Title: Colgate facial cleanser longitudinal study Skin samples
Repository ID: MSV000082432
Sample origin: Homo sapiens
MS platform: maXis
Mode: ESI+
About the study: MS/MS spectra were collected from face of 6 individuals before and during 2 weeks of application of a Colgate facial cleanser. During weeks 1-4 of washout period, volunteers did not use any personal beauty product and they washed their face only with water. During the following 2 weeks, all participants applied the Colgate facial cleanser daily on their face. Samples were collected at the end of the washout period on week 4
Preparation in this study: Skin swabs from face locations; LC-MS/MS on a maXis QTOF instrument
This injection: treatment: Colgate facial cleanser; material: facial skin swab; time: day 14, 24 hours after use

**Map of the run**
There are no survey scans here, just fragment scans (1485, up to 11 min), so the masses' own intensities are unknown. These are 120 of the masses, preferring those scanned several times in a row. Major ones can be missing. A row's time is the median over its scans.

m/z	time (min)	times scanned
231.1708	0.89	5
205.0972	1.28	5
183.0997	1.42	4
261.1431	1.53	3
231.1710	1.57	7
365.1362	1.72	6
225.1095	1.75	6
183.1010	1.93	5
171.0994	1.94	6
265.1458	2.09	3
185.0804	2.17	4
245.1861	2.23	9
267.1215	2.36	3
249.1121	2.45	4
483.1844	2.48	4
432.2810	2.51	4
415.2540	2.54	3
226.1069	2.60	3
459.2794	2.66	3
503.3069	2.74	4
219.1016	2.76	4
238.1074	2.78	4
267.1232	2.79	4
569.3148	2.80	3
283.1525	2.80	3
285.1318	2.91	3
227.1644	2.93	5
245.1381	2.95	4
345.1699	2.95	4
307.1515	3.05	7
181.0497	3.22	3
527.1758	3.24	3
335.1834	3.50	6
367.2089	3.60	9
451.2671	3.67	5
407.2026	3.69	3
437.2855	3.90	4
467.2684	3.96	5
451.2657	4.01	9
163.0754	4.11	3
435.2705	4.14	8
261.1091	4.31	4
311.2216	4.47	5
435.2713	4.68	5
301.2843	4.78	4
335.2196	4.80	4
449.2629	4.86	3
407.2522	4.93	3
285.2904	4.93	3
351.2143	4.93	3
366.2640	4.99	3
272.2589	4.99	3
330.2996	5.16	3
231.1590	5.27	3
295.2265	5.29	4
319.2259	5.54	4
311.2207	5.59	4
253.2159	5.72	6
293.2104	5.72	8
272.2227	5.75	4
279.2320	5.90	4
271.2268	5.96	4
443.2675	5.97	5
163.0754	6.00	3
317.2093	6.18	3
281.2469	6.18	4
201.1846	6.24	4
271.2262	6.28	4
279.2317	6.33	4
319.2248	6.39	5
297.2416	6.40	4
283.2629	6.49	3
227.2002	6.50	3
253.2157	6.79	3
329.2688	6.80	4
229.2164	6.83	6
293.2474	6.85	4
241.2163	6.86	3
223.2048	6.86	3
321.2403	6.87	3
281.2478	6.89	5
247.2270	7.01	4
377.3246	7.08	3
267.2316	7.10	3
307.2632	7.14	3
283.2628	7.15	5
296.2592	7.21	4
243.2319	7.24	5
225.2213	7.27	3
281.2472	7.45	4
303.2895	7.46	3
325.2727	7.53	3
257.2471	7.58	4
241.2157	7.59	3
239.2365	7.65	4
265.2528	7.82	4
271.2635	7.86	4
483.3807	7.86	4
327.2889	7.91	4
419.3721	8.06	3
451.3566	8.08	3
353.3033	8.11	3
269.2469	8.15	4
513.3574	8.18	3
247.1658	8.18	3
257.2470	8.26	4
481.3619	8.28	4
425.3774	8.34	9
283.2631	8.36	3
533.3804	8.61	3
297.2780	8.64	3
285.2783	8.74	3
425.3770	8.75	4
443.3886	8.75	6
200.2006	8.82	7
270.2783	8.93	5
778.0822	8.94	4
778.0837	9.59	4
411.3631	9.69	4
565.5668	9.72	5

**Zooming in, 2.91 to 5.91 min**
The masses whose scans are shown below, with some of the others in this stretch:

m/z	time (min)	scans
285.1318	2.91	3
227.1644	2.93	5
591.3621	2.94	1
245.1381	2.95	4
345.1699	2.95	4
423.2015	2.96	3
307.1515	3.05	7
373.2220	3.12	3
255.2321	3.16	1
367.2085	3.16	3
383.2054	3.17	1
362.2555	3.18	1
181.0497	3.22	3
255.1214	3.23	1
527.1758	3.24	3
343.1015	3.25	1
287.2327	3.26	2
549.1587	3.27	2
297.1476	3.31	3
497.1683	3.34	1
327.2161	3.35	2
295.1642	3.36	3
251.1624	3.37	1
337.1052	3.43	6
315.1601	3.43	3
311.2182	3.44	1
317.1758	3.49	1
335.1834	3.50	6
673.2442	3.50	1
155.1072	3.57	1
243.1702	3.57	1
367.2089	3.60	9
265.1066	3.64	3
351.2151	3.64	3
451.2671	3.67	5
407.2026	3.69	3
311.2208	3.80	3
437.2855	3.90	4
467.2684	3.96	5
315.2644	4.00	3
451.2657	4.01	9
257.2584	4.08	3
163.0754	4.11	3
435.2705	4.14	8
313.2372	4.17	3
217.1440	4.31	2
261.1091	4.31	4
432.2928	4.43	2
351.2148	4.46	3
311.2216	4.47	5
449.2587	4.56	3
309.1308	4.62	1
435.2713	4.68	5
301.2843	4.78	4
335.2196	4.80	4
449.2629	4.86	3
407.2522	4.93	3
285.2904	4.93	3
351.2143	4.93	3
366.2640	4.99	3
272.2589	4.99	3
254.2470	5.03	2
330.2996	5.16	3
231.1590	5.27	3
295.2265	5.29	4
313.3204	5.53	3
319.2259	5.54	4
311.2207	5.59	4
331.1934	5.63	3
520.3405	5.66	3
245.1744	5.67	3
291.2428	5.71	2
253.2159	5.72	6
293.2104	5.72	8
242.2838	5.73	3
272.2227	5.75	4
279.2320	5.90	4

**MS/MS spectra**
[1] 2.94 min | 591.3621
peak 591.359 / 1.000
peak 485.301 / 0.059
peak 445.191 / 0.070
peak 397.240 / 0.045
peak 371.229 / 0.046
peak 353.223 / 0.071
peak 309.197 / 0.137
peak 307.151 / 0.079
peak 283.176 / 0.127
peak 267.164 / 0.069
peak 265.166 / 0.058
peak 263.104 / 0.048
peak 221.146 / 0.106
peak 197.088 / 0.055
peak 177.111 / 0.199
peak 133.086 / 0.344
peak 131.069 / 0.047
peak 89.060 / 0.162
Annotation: Likely HO-PEG13-OH, OCCOCCOCCOCCOCCOCCOCCOCCOCCOCCOCCOCCOCCO (C26H54O14, [M+H]+). (p = 0.80). Class: Organooxygen compounds. A better scan would help confirm this.
Peak assignments: 89.060 C4H9O2+; 133.086 C6H13O3+; 177.111 C8H17O4+; 263.104 C18H15O2+; 265.166 C12H25O6+; 283.176 C12H27O7+; 371.229 C16H35O9+; 397.240 C18H37O9+; 591.359 precursor
Structure candidates for C26H54O14 [M+H]+, most likely first: HO-PEG13-OH, OCCOCCOCCOCCOCCOCCOCCOCCOCCOCCOCCOCCOCCO, p=80%; something else, p=20%

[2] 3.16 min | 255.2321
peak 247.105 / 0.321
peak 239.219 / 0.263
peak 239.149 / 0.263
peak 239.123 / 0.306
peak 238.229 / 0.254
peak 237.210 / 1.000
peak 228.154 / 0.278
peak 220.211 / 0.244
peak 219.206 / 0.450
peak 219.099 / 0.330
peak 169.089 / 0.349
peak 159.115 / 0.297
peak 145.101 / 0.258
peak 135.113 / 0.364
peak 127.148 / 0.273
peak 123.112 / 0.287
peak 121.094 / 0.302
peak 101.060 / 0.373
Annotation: Tentative composition C16H31O2+. Some main peaks are unassigned, so the spectrum may be mixed.

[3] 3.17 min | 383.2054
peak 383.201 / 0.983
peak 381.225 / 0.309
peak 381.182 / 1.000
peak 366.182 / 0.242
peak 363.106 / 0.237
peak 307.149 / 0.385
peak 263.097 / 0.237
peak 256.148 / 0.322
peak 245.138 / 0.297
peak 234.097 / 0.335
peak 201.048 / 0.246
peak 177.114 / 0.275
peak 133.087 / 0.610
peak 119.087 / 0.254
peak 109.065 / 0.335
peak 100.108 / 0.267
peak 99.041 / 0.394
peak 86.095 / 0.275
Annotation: Small ions: 86.095 C5H12N+.

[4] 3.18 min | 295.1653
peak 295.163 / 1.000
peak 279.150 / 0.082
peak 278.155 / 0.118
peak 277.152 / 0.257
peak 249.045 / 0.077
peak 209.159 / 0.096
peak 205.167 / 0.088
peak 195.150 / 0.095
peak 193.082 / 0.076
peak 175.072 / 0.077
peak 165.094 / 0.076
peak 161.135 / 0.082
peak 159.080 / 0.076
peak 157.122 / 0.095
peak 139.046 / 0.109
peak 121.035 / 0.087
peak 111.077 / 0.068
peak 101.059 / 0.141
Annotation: Tentative composition C15H23N2O4+. A better scan would help confirm this.

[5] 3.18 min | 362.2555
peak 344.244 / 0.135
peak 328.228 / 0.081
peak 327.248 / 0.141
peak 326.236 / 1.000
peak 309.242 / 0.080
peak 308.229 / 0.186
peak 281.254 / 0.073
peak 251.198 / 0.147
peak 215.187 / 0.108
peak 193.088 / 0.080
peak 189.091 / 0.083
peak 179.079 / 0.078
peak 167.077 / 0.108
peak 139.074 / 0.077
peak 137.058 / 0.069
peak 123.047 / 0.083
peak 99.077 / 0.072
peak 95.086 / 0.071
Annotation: The ion is C18H36NO6+. A better scan would help confirm this.

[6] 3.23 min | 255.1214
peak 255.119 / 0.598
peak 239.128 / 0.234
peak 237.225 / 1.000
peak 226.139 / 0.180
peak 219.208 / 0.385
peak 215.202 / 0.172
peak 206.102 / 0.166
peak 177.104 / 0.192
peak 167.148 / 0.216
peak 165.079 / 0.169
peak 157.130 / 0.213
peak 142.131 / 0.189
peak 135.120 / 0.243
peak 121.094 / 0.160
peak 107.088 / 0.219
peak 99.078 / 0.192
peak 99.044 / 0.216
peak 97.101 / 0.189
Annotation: The ion is C11H20NaO5+. Another ion of the same compound would help confirm this. Some main peaks are unassigned, so the spectrum may be mixed.

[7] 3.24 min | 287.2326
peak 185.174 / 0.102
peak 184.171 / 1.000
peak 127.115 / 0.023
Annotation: Tentative composition C15H31N2O3+. A better scan would help confirm this.

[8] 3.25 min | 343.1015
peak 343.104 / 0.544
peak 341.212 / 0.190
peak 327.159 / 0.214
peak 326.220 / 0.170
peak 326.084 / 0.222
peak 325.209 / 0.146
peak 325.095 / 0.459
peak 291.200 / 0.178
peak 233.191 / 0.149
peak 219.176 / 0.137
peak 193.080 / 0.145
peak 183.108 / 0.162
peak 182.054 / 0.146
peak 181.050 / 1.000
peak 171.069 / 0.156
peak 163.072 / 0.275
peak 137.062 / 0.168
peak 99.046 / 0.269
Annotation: The ion is C15H19O9+. A better scan would help confirm this. Some main peaks are unassigned, so the spectrum may be mixed.

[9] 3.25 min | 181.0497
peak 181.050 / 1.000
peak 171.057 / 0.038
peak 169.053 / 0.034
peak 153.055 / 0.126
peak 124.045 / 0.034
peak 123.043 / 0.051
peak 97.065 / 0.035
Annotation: Likely formula C9H8O4 ([M+H]+, ion C9H9O4+). (p = 0.83).
Peak assignments: 97.065 C6H9O+; 153.055 C8H9O3+; 181.050 precursor
Structure candidates for C9H8O4 [M+H]+, most likely first: COc1cc(C=O)cc2c1OCO2, p=43%; 3-hydroxy-7-methyl-4,5-dihydro-1-benzofuran-2,6-dione, CC1=C2OC(=O)C(O)=C2CCC1=O, p=4%; 6-hydroxy-4-methoxy-3H-1-benzofuran-2-one, COc1cc(O)cc2c1CC(=O)O2, p=3%; something else, p=50%

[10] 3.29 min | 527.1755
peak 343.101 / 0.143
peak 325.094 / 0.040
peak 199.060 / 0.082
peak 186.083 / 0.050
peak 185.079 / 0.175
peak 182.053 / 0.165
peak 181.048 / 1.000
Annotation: Tentatively COc1cc(C(=O)OCC2OC(Oc3cc(OC)c(OC)c(OC)c3)C(O)C(O)C2O)cc(OC)c1O or a related isomer (C24H30O13, [M+H]+). (p = 0.53). Class: Tannins.
Peak assignments: 181.048 C9H9O4+; 185.079 C9H13O4+; 199.060 C9H11O5+; 343.101 C15H19O9+
Structure candidates for C24H30O13 [M+H]+, most likely first: COc1cc(C(=O)OCC2OC(Oc3cc(OC)c(OC)c(OC)c3)C(O)C(O)C2O)cc(OC)c1O, p=12%; COc1cc(OC)c(OC2OC(COC(=O)c3cc(OC)c(O)c(OC)c3)C(O)C(O)C2O)c(OC)c1 (in silico), p=4%; something else, p=84%

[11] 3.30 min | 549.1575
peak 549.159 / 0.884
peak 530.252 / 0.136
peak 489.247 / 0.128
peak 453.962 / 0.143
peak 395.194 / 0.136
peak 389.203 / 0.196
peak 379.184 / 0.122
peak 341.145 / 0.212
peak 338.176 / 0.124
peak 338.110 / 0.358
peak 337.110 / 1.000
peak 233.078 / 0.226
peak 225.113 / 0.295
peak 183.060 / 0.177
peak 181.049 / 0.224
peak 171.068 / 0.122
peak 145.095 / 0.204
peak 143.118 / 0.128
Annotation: Appears at about the same time as scan 10, and the two masses fit one molecule, C24H30O13, as [M+H]+ there and [M+Na]+ here. The ion is then C24H30NaO13+.
Peak assignments: 181.049 C9H9O4+; 225.113 C12H17O4+; 233.078 C11H14NaO4+; 341.145 C13H25O10+

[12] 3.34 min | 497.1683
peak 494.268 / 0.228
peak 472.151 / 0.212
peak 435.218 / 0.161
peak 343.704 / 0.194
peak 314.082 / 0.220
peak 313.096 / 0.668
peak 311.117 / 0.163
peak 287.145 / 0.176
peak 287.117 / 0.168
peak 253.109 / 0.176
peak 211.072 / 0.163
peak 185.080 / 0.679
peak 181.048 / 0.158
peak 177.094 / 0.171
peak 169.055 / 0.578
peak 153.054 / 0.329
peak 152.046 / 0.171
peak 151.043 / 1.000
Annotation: The ion is C23H29O12+. A better scan would help confirm this. Some main peaks are unassigned, so the spectrum may be mixed.

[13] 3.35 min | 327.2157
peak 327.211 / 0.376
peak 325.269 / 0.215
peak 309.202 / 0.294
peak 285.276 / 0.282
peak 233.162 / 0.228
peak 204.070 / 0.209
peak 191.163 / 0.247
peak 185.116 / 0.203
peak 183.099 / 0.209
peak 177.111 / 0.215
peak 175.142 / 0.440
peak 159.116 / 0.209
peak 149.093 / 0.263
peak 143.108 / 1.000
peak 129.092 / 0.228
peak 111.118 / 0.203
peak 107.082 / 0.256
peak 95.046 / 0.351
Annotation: Tentative composition C18H31O5+. A better scan would help confirm this. Some main peaks are unassigned, so the spectrum may be mixed.

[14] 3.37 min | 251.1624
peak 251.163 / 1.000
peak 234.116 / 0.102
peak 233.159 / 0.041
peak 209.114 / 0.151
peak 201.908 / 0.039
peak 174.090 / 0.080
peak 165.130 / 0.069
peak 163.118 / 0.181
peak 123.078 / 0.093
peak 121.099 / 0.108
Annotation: The ion is C15H23O3+. A better scan would help confirm this.

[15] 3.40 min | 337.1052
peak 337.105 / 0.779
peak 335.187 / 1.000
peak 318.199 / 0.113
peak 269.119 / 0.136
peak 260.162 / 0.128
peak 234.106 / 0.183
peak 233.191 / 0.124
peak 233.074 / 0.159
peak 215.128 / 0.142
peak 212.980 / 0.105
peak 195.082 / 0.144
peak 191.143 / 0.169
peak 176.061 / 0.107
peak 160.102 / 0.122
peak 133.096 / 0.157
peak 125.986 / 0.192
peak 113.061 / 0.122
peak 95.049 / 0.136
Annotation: Tentative composition C18H18NaO5+. Another ion of the same compound would help confirm this.

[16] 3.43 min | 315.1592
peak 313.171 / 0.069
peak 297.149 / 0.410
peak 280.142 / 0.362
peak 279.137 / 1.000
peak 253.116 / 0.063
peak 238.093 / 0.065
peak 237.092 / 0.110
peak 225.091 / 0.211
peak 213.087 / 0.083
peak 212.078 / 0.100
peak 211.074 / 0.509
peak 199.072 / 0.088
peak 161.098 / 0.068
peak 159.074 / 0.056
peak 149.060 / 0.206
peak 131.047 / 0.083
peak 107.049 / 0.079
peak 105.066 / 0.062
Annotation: Tentatively Oc1ccc2cc1Oc1ccc(cc1)CCC(O)CC(O)CC2 or a related isomer (C19H22O4, [M+H]+). (p = 0.50).
Peak assignments: 107.049 C7H7O+; 149.060 C9H9O2+; 211.074 C14H11O2+; 225.091 C15H13O2+; 237.092 C16H13O2+; 279.137 C19H19O2+; 297.149 C19H21O3+
Structure candidates for C19H22O4 [M+H]+, most likely first: Oc1ccc2cc1Oc1ccc(cc1)CCC(O)CC(O)CC2, p=26%; Oc1ccc2cc1Oc1ccc(cc1)CCCCC(O)C(O)C2 (in silico), p=4%; Oc1ccc2cc1Oc1ccc(cc1)C(O)CCCC(O)CC2, p=4%; Oc1ccc2cc1Oc1ccc(cc1)C(O)CC(O)CCCC2, p=3%; something else, p=63%

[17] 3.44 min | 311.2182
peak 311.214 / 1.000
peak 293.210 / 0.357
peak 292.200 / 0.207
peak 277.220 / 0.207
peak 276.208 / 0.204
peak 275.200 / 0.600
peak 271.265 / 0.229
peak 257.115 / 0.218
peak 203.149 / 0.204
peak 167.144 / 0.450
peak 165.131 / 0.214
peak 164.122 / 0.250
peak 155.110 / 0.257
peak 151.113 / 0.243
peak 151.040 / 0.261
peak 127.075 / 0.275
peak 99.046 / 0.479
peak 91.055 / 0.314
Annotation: Small ions: 167.144 C11H19O+, 151.113 C10H15O+, 91.055 C7H7+.

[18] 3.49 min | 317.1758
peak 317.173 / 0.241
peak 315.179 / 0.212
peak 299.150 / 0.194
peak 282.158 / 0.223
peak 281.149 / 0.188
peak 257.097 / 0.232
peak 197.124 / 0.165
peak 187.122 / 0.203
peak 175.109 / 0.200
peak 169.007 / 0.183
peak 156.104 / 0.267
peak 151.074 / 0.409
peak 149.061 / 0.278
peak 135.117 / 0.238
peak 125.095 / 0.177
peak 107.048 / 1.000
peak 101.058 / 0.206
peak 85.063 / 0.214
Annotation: The ion is C19H25O4+. A better scan would help confirm this. Some main peaks are unassigned, so the spectrum may be mixed.

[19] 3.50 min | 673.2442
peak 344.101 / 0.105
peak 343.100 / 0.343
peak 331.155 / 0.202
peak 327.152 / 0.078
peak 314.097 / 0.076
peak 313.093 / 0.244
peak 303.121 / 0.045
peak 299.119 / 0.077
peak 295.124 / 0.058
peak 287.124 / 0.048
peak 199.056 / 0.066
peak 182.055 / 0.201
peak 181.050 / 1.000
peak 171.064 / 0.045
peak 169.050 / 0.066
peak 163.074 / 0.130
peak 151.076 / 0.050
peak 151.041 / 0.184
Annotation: Likely formula C34H40O14 ([M+H]+, ion C34H41O14+). (p = 0.88).
Peak assignments: 151.076 C9H11O2+; 169.050 C8H9O4+; 171.064 C8H11O4+; 181.050 C9H9O4+; 303.121 C17H19O5+; 313.093 C14H17O8+; 331.155 C19H23O5+; 343.100 C15H19O9+

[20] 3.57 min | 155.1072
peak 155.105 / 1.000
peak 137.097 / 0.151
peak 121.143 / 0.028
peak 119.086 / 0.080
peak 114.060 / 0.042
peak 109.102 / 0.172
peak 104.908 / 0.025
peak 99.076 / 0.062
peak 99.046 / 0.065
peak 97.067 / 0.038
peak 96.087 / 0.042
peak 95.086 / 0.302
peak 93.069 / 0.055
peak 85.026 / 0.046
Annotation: Likely formula C9H14O2 ([M+H]+, ion C9H15O2+). (p = 0.88).
Peak assignments: 93.069 C7H9+; 95.086 C7H11+; 109.102 C8H13+; 119.086 C9H11+; 137.097 C9H13O+; 155.105 precursor
Structure candidates for C9H14O2 [M+H]+, most likely first: 5-pent-1-enyloxolan-2-one, CCCC=CC1CCC(=O)O1, p=13%; 5-(3-methylbut-1-enyl)oxolan-2-one, CC(C)C=CC1CCC(=O)O1, p=4%; something else, p=83%

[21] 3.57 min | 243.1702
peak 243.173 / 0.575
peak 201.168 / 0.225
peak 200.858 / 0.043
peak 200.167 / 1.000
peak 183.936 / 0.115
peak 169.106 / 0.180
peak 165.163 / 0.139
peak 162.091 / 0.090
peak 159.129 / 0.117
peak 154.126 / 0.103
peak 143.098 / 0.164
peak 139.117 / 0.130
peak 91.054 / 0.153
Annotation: Small ions: 165.163 C12H21+, 91.054 C7H7+.

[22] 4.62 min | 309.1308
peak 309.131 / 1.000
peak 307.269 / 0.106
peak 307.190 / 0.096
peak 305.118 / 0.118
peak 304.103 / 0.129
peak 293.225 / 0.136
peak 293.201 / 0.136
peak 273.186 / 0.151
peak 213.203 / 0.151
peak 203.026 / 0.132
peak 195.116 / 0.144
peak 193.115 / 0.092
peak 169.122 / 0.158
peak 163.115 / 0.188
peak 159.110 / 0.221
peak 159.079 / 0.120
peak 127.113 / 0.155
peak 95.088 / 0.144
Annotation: Small ions: 127.113 C8H15O+.

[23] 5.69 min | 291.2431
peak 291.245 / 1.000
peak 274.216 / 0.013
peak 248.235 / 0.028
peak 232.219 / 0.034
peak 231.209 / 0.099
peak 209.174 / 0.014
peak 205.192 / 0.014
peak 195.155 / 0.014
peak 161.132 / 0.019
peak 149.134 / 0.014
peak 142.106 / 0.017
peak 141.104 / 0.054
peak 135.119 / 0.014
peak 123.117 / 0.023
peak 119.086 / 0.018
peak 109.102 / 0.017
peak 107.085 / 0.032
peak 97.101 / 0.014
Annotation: Likely formula C18H30N2O ([M+H]+, ion C18H31N2O+). A better scan would help confirm this. (p = 0.75).
Peak assignments: 97.101 C7H13+; 107.085 C8H11+; 109.102 C8H13+; 119.086 C9H11+; 123.117 C9H15+; 161.132 C12H17+; 231.209 C17H27+; 274.216 C18H28NO+; 291.245 precursor

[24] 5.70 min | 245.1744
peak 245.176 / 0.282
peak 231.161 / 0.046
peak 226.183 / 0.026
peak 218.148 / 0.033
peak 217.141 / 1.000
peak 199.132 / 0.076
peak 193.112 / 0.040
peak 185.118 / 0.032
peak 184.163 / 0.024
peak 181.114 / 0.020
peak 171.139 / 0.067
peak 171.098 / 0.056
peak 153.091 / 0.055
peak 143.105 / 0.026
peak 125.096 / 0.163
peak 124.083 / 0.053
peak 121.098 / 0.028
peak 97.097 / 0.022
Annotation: Likely Diethyl azelate, CCOC(=O)CCCCCCCC(=O)OCC (C13H24O4, [M+H]+). (p = 0.80). Class: Fatty Acyls.
Peak assignments: 125.096 C8H13O+; 171.139 C10H19O2+; 199.132 C11H19O3+; 217.141 C11H21O4+; 231.161 C12H23O4+; 245.176 precursor
Structure candidates for C13H24O4 [M+H]+, most likely first: Diethyl azelate, CCOC(=O)CCCCCCCC(=O)OCC, p=80%; something else, p=20%

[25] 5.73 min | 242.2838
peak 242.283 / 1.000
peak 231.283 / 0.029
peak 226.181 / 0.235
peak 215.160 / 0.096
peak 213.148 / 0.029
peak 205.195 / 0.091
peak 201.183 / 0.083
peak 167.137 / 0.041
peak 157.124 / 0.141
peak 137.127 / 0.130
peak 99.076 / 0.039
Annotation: Tentative composition C16H36N+.

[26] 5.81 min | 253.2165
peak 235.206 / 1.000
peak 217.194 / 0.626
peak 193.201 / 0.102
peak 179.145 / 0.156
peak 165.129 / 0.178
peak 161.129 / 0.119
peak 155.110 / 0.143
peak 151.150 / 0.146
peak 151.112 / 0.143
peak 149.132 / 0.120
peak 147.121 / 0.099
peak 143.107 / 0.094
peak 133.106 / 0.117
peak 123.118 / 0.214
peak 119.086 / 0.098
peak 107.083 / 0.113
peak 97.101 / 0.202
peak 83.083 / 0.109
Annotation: The ion is C16H29O2+. A better scan would help confirm this. (p = 0.96).
Peak assignments: 97.101 C7H13+; 119.086 C9H11+; 123.118 C9H15+; 143.107 C8H15O2+; 149.132 C11H17+; 151.112 C10H15O+; 217.194 C16H25+; 235.206 C16H27O+

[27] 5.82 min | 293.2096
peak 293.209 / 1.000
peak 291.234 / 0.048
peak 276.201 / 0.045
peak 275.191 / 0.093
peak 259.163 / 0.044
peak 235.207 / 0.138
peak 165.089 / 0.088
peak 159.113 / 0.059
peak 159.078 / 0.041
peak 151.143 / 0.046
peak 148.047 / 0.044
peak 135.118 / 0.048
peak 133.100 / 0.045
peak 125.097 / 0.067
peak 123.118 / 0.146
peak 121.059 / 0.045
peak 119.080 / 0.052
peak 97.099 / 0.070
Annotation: The ion is C18H29O3+. A better scan would help confirm this.

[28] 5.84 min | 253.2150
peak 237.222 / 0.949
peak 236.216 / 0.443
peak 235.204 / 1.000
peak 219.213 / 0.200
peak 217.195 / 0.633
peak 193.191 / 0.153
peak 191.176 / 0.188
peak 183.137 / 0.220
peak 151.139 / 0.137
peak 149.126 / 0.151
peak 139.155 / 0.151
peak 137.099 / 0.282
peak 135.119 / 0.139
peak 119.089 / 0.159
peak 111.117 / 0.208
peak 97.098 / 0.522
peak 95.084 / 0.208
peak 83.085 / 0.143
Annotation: Neutral losses: H2O to 235.204, 2 H2O to 217.195. Candidate ion formulas, none certain: C16H29O2+ 0.90. Assuming C16H29O2+: fragments: 235.204 C16H27O+, 217.195 C16H25+, 183.137 C11H19O2+, 111.117 C8H15+, 95.084 C7H11+, 83.085 C6H11+.

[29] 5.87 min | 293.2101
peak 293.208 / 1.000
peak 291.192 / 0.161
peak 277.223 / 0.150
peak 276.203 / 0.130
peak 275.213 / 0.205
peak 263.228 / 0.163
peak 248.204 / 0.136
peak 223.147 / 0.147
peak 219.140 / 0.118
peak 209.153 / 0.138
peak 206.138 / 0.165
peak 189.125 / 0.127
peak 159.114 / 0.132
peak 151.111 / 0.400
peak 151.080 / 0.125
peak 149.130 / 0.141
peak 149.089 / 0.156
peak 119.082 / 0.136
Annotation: Likely formula C18H28O3 ([M+H]+, ion C18H29O3+).

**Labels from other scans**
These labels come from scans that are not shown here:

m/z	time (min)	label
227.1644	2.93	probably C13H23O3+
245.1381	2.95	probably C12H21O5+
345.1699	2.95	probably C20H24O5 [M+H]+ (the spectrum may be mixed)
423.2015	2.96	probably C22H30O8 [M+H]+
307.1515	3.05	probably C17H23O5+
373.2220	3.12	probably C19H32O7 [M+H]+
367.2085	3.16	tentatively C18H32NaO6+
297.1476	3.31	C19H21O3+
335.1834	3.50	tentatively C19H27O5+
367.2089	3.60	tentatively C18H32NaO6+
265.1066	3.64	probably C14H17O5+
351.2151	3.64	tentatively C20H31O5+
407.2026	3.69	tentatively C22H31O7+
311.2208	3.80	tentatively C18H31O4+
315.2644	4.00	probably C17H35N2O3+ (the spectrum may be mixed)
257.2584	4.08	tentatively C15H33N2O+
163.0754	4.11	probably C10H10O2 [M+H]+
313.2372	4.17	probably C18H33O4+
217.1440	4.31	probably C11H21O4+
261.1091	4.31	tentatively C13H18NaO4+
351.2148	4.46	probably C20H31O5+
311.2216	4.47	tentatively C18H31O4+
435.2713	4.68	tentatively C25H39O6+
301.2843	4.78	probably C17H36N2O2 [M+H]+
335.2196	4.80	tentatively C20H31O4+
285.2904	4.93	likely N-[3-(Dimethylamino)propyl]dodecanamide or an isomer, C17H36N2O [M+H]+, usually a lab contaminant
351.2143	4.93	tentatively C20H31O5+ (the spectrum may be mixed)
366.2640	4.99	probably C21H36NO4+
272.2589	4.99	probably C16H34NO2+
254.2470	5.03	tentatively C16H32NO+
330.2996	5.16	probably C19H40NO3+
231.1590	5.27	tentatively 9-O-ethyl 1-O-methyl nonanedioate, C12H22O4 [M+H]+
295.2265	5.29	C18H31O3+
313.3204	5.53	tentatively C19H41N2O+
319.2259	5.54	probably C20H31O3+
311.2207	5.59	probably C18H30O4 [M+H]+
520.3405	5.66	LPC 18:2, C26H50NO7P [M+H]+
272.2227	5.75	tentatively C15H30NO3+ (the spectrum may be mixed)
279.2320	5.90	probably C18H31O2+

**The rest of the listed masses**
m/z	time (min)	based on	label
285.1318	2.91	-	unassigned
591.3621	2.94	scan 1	likely HO-PEG13-OH, C26H54O14 [M+H]+, usually a lab contaminant
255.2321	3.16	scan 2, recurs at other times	tentatively C16H31O2+ (the spectrum may be mixed) (perhaps background, or a peak's tail)
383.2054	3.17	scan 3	unassigned
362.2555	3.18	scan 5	probably C18H36NO6+
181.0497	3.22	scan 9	probably C9H8O4 [M+H]+
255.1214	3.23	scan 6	probably C11H20NaO5+ (the spectrum may be mixed)
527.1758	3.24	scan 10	tentatively COc1cc(C(=O)OCC2OC(Oc3cc(OC)c(OC)c(OC)c3)C(O)C(O)C2O)cc(OC)c1O or an isomer, C24H30O13 [M+H]+
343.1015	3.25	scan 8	probably C15H19O9+ (the spectrum may be mixed)
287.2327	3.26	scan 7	tentatively C15H31N2O3+
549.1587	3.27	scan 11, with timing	probably [M+Na]+ of the molecule that gives 527.1758 (C24H30O13)
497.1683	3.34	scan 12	probably C23H29O12+ (the spectrum may be mixed)
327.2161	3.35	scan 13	tentatively C18H31O5+ (the spectrum may be mixed)
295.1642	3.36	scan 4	tentatively C15H23N2O4+
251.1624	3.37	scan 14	probably C15H23O3+
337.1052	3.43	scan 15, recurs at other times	tentatively C18H18NaO5+ (perhaps background, or a peak's tail)
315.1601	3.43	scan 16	tentatively Oc1ccc2cc1Oc1ccc(cc1)CCC(O)CC(O)CC2 or an isomer, C19H22O4 [M+H]+
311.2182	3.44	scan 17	unassigned
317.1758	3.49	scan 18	probably C19H25O4+ (the spectrum may be mixed)
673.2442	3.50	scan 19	probably C34H40O14 [M+H]+
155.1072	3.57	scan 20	probably C9H14O2 [M+H]+
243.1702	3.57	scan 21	unassigned
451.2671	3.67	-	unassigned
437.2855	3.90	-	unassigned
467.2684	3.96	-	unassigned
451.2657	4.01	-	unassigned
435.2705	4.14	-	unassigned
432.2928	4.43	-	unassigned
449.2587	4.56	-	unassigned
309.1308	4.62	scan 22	unassigned
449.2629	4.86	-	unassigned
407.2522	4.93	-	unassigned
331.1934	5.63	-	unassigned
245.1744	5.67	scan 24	likely Diethyl azelate, C13H24O4 [M+H]+, usually a lab contaminant
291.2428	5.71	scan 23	probably C18H30N2O [M+H]+
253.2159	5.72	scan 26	probably C16H29O2+
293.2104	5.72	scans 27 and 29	probably C18H28O3 [M+H]+
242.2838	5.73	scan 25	tentatively C16H36N+

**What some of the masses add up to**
- At 3.24 min, 2 masses probably come from one molecule, tentatively COc1cc(C(=O)OCC2OC(Oc3cc(OC)c(OC)c(OC)c3)C(O)C(O)C2O)cc(OC)c1O or an isomer (C24H30O13): 527.1758 [M+H]+ and 549.1587 [M+Na]+.